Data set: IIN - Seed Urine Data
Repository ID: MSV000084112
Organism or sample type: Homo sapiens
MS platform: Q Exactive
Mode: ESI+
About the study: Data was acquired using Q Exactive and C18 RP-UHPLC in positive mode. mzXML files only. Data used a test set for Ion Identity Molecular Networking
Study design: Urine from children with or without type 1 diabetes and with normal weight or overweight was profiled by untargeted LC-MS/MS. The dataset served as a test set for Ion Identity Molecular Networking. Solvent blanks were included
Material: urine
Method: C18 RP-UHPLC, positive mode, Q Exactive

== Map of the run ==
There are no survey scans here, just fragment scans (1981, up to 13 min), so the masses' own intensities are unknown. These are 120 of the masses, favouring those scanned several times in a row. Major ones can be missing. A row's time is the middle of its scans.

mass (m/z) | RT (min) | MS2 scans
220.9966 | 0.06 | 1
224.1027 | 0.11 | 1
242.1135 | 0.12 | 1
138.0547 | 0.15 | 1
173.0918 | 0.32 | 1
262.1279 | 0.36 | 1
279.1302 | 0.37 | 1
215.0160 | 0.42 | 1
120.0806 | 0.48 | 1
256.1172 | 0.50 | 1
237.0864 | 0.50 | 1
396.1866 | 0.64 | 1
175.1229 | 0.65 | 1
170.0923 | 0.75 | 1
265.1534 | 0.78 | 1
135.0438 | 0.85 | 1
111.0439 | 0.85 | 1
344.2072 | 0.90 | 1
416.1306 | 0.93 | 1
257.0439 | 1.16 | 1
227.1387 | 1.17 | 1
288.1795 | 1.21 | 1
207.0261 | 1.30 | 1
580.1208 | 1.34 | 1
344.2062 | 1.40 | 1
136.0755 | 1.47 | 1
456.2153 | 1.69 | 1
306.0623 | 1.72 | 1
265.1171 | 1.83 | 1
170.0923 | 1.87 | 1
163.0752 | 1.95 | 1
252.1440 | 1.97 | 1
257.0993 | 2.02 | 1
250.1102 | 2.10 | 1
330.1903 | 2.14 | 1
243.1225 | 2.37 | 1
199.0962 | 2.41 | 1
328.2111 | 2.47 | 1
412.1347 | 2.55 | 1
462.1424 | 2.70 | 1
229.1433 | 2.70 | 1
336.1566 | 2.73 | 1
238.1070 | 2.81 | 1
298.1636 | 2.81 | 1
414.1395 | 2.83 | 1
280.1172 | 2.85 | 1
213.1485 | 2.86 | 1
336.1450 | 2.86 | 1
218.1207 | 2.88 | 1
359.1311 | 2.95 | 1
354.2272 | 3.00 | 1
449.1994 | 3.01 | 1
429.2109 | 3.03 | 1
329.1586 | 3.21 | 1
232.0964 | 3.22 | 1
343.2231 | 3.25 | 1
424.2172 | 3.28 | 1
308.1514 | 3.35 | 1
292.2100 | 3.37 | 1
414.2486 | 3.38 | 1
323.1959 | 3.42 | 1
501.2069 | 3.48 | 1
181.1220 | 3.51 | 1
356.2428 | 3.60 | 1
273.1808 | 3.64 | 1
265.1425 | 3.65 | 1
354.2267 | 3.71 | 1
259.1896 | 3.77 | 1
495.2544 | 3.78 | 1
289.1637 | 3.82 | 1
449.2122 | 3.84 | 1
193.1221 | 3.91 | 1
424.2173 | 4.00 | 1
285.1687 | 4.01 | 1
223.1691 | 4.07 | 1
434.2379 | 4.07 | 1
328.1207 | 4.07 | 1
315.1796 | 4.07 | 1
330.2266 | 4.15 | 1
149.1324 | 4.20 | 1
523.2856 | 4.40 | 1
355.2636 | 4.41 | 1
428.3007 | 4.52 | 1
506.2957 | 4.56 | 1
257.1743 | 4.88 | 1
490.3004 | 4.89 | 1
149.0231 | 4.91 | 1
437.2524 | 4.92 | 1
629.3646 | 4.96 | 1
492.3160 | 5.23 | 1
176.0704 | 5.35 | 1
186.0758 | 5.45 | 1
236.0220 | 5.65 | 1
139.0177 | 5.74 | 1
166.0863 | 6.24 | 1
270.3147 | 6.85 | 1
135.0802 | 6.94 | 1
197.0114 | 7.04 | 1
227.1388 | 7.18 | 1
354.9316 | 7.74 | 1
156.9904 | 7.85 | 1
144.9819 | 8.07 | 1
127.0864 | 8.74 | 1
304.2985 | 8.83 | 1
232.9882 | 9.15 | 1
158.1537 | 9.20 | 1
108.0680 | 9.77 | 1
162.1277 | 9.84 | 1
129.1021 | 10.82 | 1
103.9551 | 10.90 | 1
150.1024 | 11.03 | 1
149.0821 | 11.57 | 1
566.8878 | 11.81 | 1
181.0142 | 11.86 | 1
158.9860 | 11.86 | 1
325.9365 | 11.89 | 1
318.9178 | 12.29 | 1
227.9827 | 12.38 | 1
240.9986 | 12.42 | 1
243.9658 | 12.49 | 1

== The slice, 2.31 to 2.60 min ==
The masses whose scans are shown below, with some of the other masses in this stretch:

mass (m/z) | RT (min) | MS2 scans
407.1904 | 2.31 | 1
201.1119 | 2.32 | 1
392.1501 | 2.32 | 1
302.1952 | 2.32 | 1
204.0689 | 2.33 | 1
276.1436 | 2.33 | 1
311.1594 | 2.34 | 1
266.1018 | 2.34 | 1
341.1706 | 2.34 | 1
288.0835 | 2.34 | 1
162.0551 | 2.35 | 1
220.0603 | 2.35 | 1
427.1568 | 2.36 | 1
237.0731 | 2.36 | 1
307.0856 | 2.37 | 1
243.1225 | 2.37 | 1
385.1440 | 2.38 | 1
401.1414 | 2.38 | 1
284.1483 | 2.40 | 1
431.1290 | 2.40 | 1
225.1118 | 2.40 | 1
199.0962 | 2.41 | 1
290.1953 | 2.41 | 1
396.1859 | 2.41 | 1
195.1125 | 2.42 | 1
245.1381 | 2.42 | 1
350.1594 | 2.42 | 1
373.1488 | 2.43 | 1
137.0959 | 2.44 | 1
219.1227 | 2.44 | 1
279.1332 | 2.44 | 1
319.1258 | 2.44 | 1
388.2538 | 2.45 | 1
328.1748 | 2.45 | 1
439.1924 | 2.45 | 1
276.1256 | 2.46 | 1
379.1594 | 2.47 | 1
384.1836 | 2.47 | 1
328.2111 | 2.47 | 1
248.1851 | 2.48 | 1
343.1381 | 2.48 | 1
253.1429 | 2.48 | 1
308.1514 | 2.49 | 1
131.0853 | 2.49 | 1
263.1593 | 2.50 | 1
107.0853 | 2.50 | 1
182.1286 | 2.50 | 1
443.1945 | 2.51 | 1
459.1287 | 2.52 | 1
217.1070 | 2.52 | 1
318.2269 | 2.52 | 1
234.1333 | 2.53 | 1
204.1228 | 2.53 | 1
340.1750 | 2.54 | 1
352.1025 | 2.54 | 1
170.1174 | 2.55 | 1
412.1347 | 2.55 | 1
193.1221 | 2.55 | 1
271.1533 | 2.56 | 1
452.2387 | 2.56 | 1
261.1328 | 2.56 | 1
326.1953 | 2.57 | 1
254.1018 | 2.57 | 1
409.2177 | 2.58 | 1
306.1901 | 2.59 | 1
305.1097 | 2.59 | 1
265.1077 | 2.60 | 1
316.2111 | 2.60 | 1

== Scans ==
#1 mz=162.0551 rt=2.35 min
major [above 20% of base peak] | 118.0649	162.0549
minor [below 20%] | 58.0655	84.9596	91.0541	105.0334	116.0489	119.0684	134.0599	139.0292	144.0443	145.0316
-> The ion is C9H8NO2+. Class: Indoles and derivatives.
Annotated peaks:
  162.0549 = C9H8NO2+ (precursor)
  144.0443 = C9H6NO+
  134.0599 = C8H8NO+
  118.0649 = C8H8N+
  116.0489 = C8H6N+
  91.0541 = C7H7+

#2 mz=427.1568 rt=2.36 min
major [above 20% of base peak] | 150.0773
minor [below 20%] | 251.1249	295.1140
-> [M+H]+ of C16H22N6O8; best candidate, uncertain: CC(O)C(NC(=O)N(C)c1ncnc2c1ncn2C1OC(CO)C(O)C1O)C(=O)O. Class: Purine nucleosides.
Annotated peaks:
  251.1249 = C10H15N6O2+
  150.0773 = C6H8N5+
Structure candidates for C16H22N6O8 [M+H]+, most likely first:
  CC(O)C(NC(=O)N(C)c1ncnc2c1ncn2C1OC(CO)C(O)C1O)C(=O)O 51%
  CN(C(=O)NC1OCC(O)C1O)c1ncnc2c1ncn2C1OC(CO)C(O)C1O 3%
  other 46%

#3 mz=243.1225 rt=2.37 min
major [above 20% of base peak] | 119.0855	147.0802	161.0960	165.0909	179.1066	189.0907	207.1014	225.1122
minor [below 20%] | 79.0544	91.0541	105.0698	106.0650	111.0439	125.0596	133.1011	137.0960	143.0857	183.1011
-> The ion is C12H19O5+.
Annotated peaks:
  225.1122 = C12H17O4+
  207.1014 = C12H15O3+
  189.0907 = C12H13O2+
  183.1011 = C10H15O3+
  179.1066 = C11H15O2+
  165.0909 = C10H13O2+
  161.0960 = C11H13O+
  147.0802 = C10H11O+
  143.0857 = C11H11+
  137.0960 = C9H13O+
  133.1011 = C10H13+
  125.0596 = C7H9O2+
  119.0855 = C9H11+
  111.0439 = C6H7O2+
  105.0698 = C8H9+
  91.0541 = C7H7+
  79.0544 = C6H7+

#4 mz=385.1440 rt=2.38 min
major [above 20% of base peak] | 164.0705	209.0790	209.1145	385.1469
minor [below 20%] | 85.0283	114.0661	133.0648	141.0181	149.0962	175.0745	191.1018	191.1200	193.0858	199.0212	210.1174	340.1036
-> C16H26NaO9+; most likely C16H26O9 as [M+Na]+. No structure assigned.
Annotated peaks:
  385.1469 = C16H26NaO9+ (precursor)
  209.1145 = C10H18NaO3+
  209.0790 = C9H14NaO4+
  193.0858 = C11H13O3+
  141.0181 = C6H5O4+
  85.0283 = C4H5O2+

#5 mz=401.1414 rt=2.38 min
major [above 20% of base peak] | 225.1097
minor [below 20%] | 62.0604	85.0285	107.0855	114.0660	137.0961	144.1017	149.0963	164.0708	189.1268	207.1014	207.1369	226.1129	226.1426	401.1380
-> C16H26NaO10+; most likely C16H26O10 as [M+Na]+. No structure assigned. This ion alone may not settle the call.
Annotated peaks:
  401.1380 = C16H26NaO10+ (precursor)
  225.1097 = C10H18NaO4+
  207.1369 = C13H19O2+
  137.0961 = C9H13O+
  107.0855 = C8H11+

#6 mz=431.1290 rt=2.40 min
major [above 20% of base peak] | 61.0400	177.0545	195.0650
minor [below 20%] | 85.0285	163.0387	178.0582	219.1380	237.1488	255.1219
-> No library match. Ranked ion formulas (unconfirmed): C17H23N2O11+, score 0.77. If right, neutral C17H22N2O11, [M+H]+. If C17H23N2O11+: fragments: 255.1219 C13H19O5+, 219.1380 C14H19O2+, 195.0650 C10H11O4+, 177.0545 C10H9O3+, 85.0285 C4H5O2+.

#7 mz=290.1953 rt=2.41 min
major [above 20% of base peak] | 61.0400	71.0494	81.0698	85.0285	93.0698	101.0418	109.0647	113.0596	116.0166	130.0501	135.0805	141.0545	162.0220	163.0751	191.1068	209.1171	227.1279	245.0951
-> Tentative composition C14H28NO5+. A better scan would help confirm this.
Annotated peaks:
  227.1279 = C12H19O4+
  209.1171 = C12H17O3+
  191.1068 = C12H15O2+
  141.0545 = C7H9O3+
  135.0805 = C9H11O+
  130.0501 = C5H8NO3+
  113.0596 = C6H9O2+
  109.0647 = C7H9O+
  93.0698 = C7H9+
  85.0285 = C4H5O2+
  81.0698 = C6H9+
  71.0494 = C4H7O+

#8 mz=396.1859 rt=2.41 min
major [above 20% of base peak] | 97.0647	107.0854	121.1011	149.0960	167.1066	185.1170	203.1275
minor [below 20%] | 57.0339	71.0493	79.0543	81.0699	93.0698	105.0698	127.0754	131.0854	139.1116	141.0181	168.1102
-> Appears at about the same time as scan 5, and together they fit one molecule, C16H26O10, as [M+Na]+ there and [M+NH4]+ here. That would make the ion C16H30NO10+.
Annotated peaks:
  203.1275 = C10H19O4+
  185.1170 = C10H17O3+
  167.1066 = C10H15O2+
  149.0960 = C10H13O+
  141.0181 = C6H5O4+
  139.1116 = C9H15O+
  131.0854 = C10H11+
  127.0754 = C7H11O2+
  121.1011 = C9H13+
  107.0854 = C8H11+
  105.0698 = C8H9+
  97.0647 = C6H9O+
  93.0698 = C7H9+
  81.0699 = C6H9+
  79.0543 = C6H7+
  71.0493 = C4H7O+
  57.0339 = C3H5O+

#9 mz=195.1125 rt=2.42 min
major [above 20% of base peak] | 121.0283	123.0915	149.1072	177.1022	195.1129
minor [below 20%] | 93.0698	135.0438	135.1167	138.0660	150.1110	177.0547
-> C10H15N2O2+; most likely C10H14N2O2 as [M+H]+. No structure assigned.
Annotated peaks:
  195.1129 = C10H15N2O2+ (precursor)
  177.1022 = C10H13N2O+
  149.1072 = C9H13N2+
  135.0438 = C8H7O2+
  123.0915 = C7H11N2+
  121.0283 = C7H5O2+
  93.0698 = C7H9+

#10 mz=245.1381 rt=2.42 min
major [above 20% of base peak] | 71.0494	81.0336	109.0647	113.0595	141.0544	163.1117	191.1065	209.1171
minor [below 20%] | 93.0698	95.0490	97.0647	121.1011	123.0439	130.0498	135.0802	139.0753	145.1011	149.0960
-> C12H21O5+; most likely C12H20O5 as [M+H]+. No structure assigned.
Annotated peaks:
  209.1171 = C12H17O3+
  191.1065 = C12H15O2+
  163.1117 = C11H15O+
  149.0960 = C10H13O+
  145.1011 = C11H13+
  141.0544 = C7H9O3+
  139.0753 = C8H11O2+
  135.0802 = C9H11O+
  123.0439 = C7H7O2+
  121.1011 = C9H13+
  113.0595 = C6H9O2+
  109.0647 = C7H9O+
  97.0647 = C6H9O+
  95.0490 = C6H7O+
  93.0698 = C7H9+
  81.0336 = C5H5O+
  71.0494 = C4H7O+

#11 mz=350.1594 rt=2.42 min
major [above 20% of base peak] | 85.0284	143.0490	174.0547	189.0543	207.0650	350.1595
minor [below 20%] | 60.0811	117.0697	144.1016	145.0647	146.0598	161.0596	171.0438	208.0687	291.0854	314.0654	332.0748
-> C18H24NO6+; most likely C18H23NO6 as [M+H]+. No structure assigned.
Annotated peaks:
  350.1595 = C18H24NO6+ (precursor)
  291.0854 = C15H15O6+
  207.0650 = C11H11O4+
  189.0543 = C11H9O3+
  174.0547 = C10H8NO2+
  171.0438 = C11H7O2+
  161.0596 = C10H9O2+
  146.0598 = C9H8NO+
  145.0647 = C10H9O+
  144.1016 = C7H14NO2+
  143.0490 = C10H7O+
  117.0697 = C9H9+
  85.0284 = C4H5O2+
  60.0811 = C3H10N+

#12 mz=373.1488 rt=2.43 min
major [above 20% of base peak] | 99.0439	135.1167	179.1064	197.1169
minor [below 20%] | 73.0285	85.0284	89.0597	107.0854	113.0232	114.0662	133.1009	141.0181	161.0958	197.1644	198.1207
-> C17H25O9+; most likely C17H24O9 as [M+H]+. No structure assigned.
Annotated peaks:
  197.1169 = C11H17O3+
  179.1064 = C11H15O2+
  161.0958 = C11H13O+
  141.0181 = C6H5O4+
  135.1167 = C10H15+
  133.1009 = C10H13+
  107.0854 = C8H11+
  99.0439 = C5H7O2+
  85.0284 = C4H5O2+
  73.0285 = C3H5O2+
Structure candidates for C17H24O9 [M+H]+, most likely first:
  CC1(C)CC(OC2OC(C(=O)O)C(O)C(O)C2O)CC2(C)OC(=O)C=C12 (in silico) 18%
  other 82%

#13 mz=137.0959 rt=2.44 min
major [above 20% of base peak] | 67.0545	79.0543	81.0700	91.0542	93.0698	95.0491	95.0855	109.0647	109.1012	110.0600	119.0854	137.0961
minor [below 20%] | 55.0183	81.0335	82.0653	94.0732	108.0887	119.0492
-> The ion is C9H13O+.
Annotated peaks:
  137.0961 = C9H13O+ (precursor)
  119.0854 = C9H11+
  109.1012 = C8H13+
  109.0647 = C7H9O+
  95.0855 = C7H11+
  95.0491 = C6H7O+
  93.0698 = C7H9+
  91.0542 = C7H7+
  81.0700 = C6H9+
  81.0335 = C5H5O+
  79.0543 = C6H7+
  67.0545 = C5H7+
  55.0183 = C3H3O+

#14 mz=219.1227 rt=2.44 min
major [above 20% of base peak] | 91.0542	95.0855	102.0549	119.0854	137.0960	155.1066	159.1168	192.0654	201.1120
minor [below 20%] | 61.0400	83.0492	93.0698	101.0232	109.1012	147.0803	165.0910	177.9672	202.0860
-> C10H19O5+; most likely C10H18O5 as [M+H]+. No structure assigned. Class: Hydroxy acids and derivatives.
Annotated peaks:
  201.1120 = C10H17O4+
  165.0910 = C10H13O2+
  155.1066 = C9H15O2+
  147.0803 = C10H11O+
  137.0960 = C9H13O+
  119.0854 = C9H11+
  109.1012 = C8H13+
  101.0232 = C4H5O3+
  95.0855 = C7H11+
  93.0698 = C7H9+
  91.0542 = C7H7+
  83.0492 = C5H7O+

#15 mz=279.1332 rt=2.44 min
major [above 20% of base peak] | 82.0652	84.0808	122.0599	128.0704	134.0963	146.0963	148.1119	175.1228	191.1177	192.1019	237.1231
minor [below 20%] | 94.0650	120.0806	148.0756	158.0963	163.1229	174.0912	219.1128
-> Tentative composition C14H19N2O4+.
Annotated peaks:
  237.1231 = C12H17N2O3+
  219.1128 = C12H15N2O2+
  192.1019 = C11H14NO2+
  191.1177 = C11H15N2O+
  175.1228 = C11H15N2+
  174.0912 = C11H12NO+
  163.1229 = C10H15N2+
  158.0963 = C11H12N+
  148.1119 = C10H14N+
  148.0756 = C9H10NO+
  146.0963 = C10H12N+
  134.0963 = C9H12N+
  128.0704 = C6H10NO2+
  122.0599 = C7H8NO+
  120.0806 = C8H10N+
  94.0650 = C6H8N+
  84.0808 = C5H10N+
  82.0652 = C5H8N+

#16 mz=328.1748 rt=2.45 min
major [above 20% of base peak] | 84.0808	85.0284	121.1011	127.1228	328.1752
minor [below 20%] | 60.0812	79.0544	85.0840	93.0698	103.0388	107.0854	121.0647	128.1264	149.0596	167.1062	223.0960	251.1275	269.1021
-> C16H26NO6+; most likely C16H25NO6 as [M+H]+. No structure assigned. Class: Fatty Acyls.
Annotated peaks:
  328.1752 = C16H26NO6+ (precursor)
  269.1021 = C13H17O6+
  251.1275 = C14H19O4+
  223.0960 = C12H15O4+
  167.1062 = C10H15O2+
  149.0596 = C9H9O2+
  121.1011 = C9H13+
  121.0647 = C8H9O+
  107.0854 = C8H11+
  103.0388 = C4H7O3+
  93.0698 = C7H9+
  85.0284 = C4H5O2+
  84.0808 = C5H10N+
  79.0544 = C6H7+
  60.0812 = C3H10N+

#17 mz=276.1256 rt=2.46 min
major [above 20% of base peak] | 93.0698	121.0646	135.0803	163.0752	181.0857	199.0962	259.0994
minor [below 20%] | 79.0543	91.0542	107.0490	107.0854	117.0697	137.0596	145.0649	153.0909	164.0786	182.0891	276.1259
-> The ion is C12H22NO4S+.
Annotated peaks:
  276.1259 = C12H22NO4S+ (precursor)
  259.0994 = C12H19O4S+
  199.0962 = C10H15O4+
  181.0857 = C10H13O3+
  163.0752 = C10H11O2+
  153.0909 = C9H13O2+
  145.0649 = C10H9O+
  137.0596 = C8H9O2+
  135.0803 = C9H11O+
  121.0646 = C8H9O+
  117.0697 = C9H9+
  107.0854 = C8H11+
  107.0490 = C7H7O+
  93.0698 = C7H9+
  91.0542 = C7H7+
  79.0543 = C6H7+

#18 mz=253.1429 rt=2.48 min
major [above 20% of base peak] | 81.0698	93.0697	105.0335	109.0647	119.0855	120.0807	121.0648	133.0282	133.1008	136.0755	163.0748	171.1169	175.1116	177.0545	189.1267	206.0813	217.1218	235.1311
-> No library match. Formula: undetermined. Mass differences fit 2 H2O to 217.1218, CH2O2 + H2O to 189.1267. Low-mass fragments fit 133.1008 C10H13+, 121.0648 C8H9O+, 120.0807 C8H10N+, 119.0855 C9H11+, 109.0647 C7H9O+, 93.0697 C7H9+, 81.0698 C6H9+. Often a marker: 120.0807 (phenylalanine immonium); isomers are possible.

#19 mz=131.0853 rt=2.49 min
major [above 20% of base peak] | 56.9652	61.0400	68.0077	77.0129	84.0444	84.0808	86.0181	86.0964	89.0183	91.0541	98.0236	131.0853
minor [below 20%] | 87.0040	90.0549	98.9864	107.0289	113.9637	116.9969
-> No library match. Formula: undetermined. Low-mass fragments fit 91.0541 C7H7+. Often a marker: 91.0541 (benzyl or tropylium); isomers are possible.

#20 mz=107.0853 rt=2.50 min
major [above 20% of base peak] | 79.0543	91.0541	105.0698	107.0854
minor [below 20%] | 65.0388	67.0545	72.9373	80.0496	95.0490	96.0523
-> The ion is C8H11+.
Annotated peaks:
  107.0854 = C8H11+ (precursor)
  91.0541 = C7H7+
  79.0543 = C6H7+
  67.0545 = C5H7+
  65.0388 = C5H5+
Structure candidates for C8H12O [M+H-H2O]+, most likely first:
  2,5-dimethylcyclohexa-2,4-dien-1-ol, CC1=CC=C(C)C(O)C1 7%
  1,5-dimethylcyclohexa-2,4-dien-1-ol, CC1=CC=CC(C)(O)C1 6%
  1,4-dimethylcyclohexa-2,4-dien-1-ol, CC1=CCC(C)(O)C=C1 5%
  other 82%

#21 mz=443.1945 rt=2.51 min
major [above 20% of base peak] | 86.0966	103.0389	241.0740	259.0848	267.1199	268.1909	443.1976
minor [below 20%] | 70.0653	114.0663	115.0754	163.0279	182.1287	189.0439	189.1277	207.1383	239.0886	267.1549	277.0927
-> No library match. Formula: undetermined. Low-mass fragments fit 115.0754 C6H11O2+, 103.0389 C4H7O3+, 86.0966 C5H12N+, 70.0653 C4H8N+. Often a marker: 86.0966 (leucine or isoleucine immonium); isomers are possible.

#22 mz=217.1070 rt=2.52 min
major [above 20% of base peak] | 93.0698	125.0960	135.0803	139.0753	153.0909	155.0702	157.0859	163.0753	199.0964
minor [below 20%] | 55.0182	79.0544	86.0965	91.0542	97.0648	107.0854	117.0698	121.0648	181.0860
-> C10H17O5+; most likely C10H16O5 as [M+H]+. No structure assigned.
Annotated peaks:
  199.0964 = C10H15O4+
  181.0860 = C10H13O3+
  163.0753 = C10H11O2+
  157.0859 = C8H13O3+
  155.0702 = C8H11O3+
  153.0909 = C9H13O2+
  139.0753 = C8H11O2+
  135.0803 = C9H11O+
  125.0960 = C8H13O+
  121.0648 = C8H9O+
  117.0698 = C9H9+
  107.0854 = C8H11+
  97.0648 = C6H9O+
  93.0698 = C7H9+
  91.0542 = C7H7+
  79.0544 = C6H7+
  55.0182 = C3H3O+

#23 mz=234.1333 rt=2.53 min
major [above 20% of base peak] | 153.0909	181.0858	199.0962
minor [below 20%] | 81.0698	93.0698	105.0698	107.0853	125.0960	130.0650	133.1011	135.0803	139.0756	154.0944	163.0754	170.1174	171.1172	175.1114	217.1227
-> The ion is C10H20NO5+.
Annotated peaks:
  199.0962 = C10H15O4+
  181.0858 = C10H13O3+
  170.1174 = C9H16NO2+
  163.0754 = C10H11O2+
  153.0909 = C9H13O2+
  135.0803 = C9H11O+
  125.0960 = C8H13O+
  107.0853 = C8H11+
  93.0698 = C7H9+

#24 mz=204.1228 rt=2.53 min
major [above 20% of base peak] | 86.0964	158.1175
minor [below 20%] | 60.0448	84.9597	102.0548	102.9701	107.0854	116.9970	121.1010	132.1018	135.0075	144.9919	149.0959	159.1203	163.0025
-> The ion is C9H18NO4+. Class: Carboxylic acids and derivatives.
Annotated peaks:
  158.1175 = C8H16NO2+
  132.1018 = C6H14NO2+
  107.0854 = C8H11+
  86.0964 = C5H12N+
  60.0448 = C2H6NO+

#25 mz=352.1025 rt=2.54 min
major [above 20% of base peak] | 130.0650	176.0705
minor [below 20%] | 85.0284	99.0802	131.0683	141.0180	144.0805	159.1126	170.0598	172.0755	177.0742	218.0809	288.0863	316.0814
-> C16H18NO8+; most likely C16H17NO8 as [M+H]+. No structure assigned.
Annotated peaks:
  218.0809 = C12H12NO3+
  176.0705 = C10H10NO2+
  172.0755 = C11H10NO+
  144.0805 = C10H10N+
  141.0180 = C6H5O4+
  130.0650 = C9H8N+
  85.0284 = C4H5O2+
Structure candidates for C16H17NO8 [M+H]+, most likely first:
  O=C(O)Cc1cn(C2OC(C(=O)O)C(O)C(O)C2O)c2ccccc12 (in silico) 19%
  Indolylacetylglucuronide, O=C(Cc1c[nH]c2ccccc12)OC1OC(C(=O)O)C(O)C(O)C1O 4%
  other 77%

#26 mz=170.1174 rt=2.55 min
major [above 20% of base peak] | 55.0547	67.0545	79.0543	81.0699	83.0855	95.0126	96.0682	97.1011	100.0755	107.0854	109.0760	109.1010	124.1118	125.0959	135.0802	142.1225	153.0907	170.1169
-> The ion is C9H16NO2+.
Annotated peaks:
  170.1169 = C9H16NO2+ (precursor)
  153.0907 = C9H13O2+
  142.1225 = C8H16NO+
  135.0802 = C9H11O+
  125.0959 = C8H13O+
  124.1118 = C8H14N+
  109.1010 = C8H13+
  107.0854 = C8H11+
  100.0755 = C5H10NO+
  97.1011 = C7H13+
  83.0855 = C6H11+
  81.0699 = C6H9+
  79.0543 = C6H7+
  67.0545 = C5H7+
  55.0547 = C4H7+

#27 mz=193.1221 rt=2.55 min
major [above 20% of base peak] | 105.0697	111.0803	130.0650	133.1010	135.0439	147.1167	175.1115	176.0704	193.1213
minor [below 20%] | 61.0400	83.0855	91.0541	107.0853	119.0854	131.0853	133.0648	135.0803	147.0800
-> The ion is C12H17O2+.
Annotated peaks:
  193.1213 = C12H17O2+ (precursor)
  175.1115 = C12H15O+
  147.1167 = C11H15+
  147.0800 = C10H11O+
  135.0803 = C9H11O+
  135.0439 = C8H7O2+
  133.1010 = C10H13+
  133.0648 = C9H9O+
  131.0853 = C10H11+
  119.0854 = C9H11+
  111.0803 = C7H11O+
  107.0853 = C8H11+
  105.0697 = C8H9+
  91.0541 = C7H7+
  83.0855 = C6H11+
Structure candidates for C12H18O3 [M+H-H2O]+, most likely first:
  Jasmonic acid, CCC=CCC1C(=O)CCC1CC(=O)O 35%
  other 65%

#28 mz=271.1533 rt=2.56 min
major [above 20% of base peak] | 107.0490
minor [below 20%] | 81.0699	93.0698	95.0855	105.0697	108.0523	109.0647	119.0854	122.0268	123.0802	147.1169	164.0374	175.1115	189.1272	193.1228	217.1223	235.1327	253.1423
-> Tentative composition C14H23O5+.
Annotated peaks:
  253.1423 = C14H21O4+
  235.1327 = C14H19O3+
  217.1223 = C14H17O2+
  193.1228 = C12H17O2+
  189.1272 = C13H17O+
  175.1115 = C12H15O+
  147.1169 = C11H15+
  123.0802 = C8H11O+
  119.0854 = C9H11+
  109.0647 = C7H9O+
  107.0490 = C7H7O+
  105.0697 = C8H9+
  95.0855 = C7H11+
  93.0698 = C7H9+
  81.0699 = C6H9+

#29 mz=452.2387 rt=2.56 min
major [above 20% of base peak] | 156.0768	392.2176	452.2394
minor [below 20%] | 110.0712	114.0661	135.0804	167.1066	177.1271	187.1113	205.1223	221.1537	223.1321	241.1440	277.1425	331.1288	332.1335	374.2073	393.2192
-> Tentative composition C22H34N3O7+.
Annotated peaks:
  452.2394 = C22H34N3O7+ (precursor)
  392.2176 = C20H30N3O5+
  374.2073 = C20H28N3O4+
  277.1425 = C16H21O4+
  241.1440 = C13H21O4+
  223.1321 = C13H19O3+
  221.1537 = C14H21O2+
  205.1223 = C13H17O2+
  187.1113 = C13H15O+
  177.1271 = C12H17O+
  167.1066 = C10H15O2+
  156.0768 = C6H10N3O2+
  135.0804 = C9H11O+
  114.0661 = C4H8N3O+
  110.0712 = C5H8N3+

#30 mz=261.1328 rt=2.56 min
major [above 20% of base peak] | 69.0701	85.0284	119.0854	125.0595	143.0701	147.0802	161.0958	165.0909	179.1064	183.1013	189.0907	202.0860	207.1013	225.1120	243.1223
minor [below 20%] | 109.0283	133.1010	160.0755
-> C12H21O6+; most likely C12H20O6 as [M+H]+. No structure assigned.
Annotated peaks:
  243.1223 = C12H19O5+
  225.1120 = C12H17O4+
  207.1013 = C12H15O3+
  189.0907 = C12H13O2+
  183.1013 = C10H15O3+
  179.1064 = C11H15O2+
  165.0909 = C10H13O2+
  161.0958 = C11H13O+
  147.0802 = C10H11O+
  143.0701 = C7H11O3+
  133.1010 = C10H13+
  125.0595 = C7H9O2+
  119.0854 = C9H11+
  109.0283 = C6H5O2+
  85.0284 = C4H5O2+
  69.0701 = C5H9+

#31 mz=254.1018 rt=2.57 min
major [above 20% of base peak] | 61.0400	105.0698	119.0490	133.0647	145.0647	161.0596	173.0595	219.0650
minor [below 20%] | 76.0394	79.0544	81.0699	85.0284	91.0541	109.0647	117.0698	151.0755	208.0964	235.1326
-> C12H16NO5+; most likely C12H15NO5 as [M+H]+. No structure assigned.
Annotated peaks:
  219.0650 = C12H11O4+
  208.0964 = C11H14NO3+
  173.0595 = C11H9O2+
  161.0596 = C10H9O2+
  151.0755 = C9H11O2+
  145.0647 = C10H9O+
  133.0647 = C9H9O+
  119.0490 = C8H7O+
  117.0698 = C9H9+
  109.0647 = C7H9O+
  105.0698 = C8H9+
  91.0541 = C7H7+
  85.0284 = C4H5O2+
  81.0699 = C6H9+
  79.0544 = C6H7+
  76.0394 = C2H6NO2+

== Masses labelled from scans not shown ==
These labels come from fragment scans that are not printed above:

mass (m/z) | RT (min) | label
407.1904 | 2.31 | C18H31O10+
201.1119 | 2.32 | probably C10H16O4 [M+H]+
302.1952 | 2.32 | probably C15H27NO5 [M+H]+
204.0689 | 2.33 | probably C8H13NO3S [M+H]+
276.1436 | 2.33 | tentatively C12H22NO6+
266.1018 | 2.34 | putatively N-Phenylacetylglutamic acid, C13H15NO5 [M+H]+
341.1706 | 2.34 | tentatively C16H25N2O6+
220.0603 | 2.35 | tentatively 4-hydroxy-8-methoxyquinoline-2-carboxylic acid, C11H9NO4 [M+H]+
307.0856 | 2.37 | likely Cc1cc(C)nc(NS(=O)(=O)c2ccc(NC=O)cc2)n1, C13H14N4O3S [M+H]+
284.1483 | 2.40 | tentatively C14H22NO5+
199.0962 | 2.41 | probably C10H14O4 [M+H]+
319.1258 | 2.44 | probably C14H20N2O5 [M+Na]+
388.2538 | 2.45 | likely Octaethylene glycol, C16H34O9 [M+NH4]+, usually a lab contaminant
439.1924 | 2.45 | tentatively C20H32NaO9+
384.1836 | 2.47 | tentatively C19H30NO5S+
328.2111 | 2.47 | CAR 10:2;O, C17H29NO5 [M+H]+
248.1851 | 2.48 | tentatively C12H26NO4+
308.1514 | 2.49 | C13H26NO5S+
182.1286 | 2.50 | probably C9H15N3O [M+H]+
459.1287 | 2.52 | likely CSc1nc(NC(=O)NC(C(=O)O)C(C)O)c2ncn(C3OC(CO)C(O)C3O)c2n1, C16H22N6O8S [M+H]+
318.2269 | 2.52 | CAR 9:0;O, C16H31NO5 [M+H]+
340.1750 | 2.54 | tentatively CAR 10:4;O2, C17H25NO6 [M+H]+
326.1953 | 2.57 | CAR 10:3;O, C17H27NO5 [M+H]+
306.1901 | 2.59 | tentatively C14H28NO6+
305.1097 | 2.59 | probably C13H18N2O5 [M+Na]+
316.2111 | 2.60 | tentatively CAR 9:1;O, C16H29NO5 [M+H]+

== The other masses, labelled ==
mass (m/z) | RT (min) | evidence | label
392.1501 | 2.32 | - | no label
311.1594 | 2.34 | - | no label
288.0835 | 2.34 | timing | probably [M+Na]+ of the molecule that gives 266.1018 (putatively N-Phenylacetylglutamic acid)
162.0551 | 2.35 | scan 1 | C9H8NO2+
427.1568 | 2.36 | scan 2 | tentatively CC(O)C(NC(=O)N(C)c1ncnc2c1ncn2C1OC(CO)C(O)C1O)C(=O)O, C16H22N6O8 [M+H]+
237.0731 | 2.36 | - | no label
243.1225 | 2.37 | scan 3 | C12H19O5+
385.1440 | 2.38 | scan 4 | probably C16H26O9 [M+Na]+
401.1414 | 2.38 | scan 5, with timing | probably [M+Na]+ of the molecule that gives 396.1859 (C16H26O10)
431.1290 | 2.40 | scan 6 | no label
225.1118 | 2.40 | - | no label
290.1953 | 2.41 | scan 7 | tentatively C14H28NO5+
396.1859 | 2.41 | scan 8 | probably C16H26O10 [M+NH4]+
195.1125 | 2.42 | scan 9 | probably C10H14N2O2 [M+H]+
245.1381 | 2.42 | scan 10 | probably C12H20O5 [M+H]+
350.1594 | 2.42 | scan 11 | probably C18H23NO6 [M+H]+
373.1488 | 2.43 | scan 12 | probably C17H24O9 [M+H]+
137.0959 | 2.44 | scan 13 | C9H13O+
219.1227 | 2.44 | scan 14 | probably C10H18O5 [M+H]+
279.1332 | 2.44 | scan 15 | tentatively C14H19N2O4+
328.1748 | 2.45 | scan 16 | probably C16H25NO6 [M+H]+
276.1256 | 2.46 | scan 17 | C12H22NO4S+
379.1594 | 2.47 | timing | probably [M+H]+ of the molecule that gives 396.1859 (C16H26O10)
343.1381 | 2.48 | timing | probably [M+H-2H2O]+ of the molecule that gives 396.1859 (C16H26O10)
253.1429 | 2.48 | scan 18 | no label
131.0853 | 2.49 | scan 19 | no label
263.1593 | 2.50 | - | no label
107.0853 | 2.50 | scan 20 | C8H11+
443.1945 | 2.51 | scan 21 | no label
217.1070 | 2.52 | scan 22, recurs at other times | probably C10H16O5 [M+H]+ (perhaps background, or a peak's tail)
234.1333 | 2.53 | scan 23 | C10H20NO5+
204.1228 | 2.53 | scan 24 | C9H18NO4+
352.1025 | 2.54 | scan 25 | probably C16H17NO8 [M+H]+
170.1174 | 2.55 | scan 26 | C9H16NO2+
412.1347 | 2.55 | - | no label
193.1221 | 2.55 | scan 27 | C12H17O2+
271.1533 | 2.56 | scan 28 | tentatively C14H23O5+
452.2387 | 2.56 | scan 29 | tentatively C22H34N3O7+
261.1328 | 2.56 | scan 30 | probably C12H20O6 [M+H]+
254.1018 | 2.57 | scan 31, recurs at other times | probably C12H15NO5 [M+H]+ (perhaps background, or a peak's tail)
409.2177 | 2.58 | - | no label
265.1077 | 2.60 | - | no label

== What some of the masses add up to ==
- At 2.34 min, 2 masses probably come from one molecule, putatively N-Phenylacetylglutamic acid (C13H15NO5): 266.1018 [M+H]+ and 288.0835 [M+Na]+.
- At 2.41 min, 4 masses probably come from one molecule, C16H26O10: 396.1859 [M+NH4]+, 379.1594 [M+H]+, 401.1414 [M+Na]+ and 343.1381 [M+H-2H2O]+.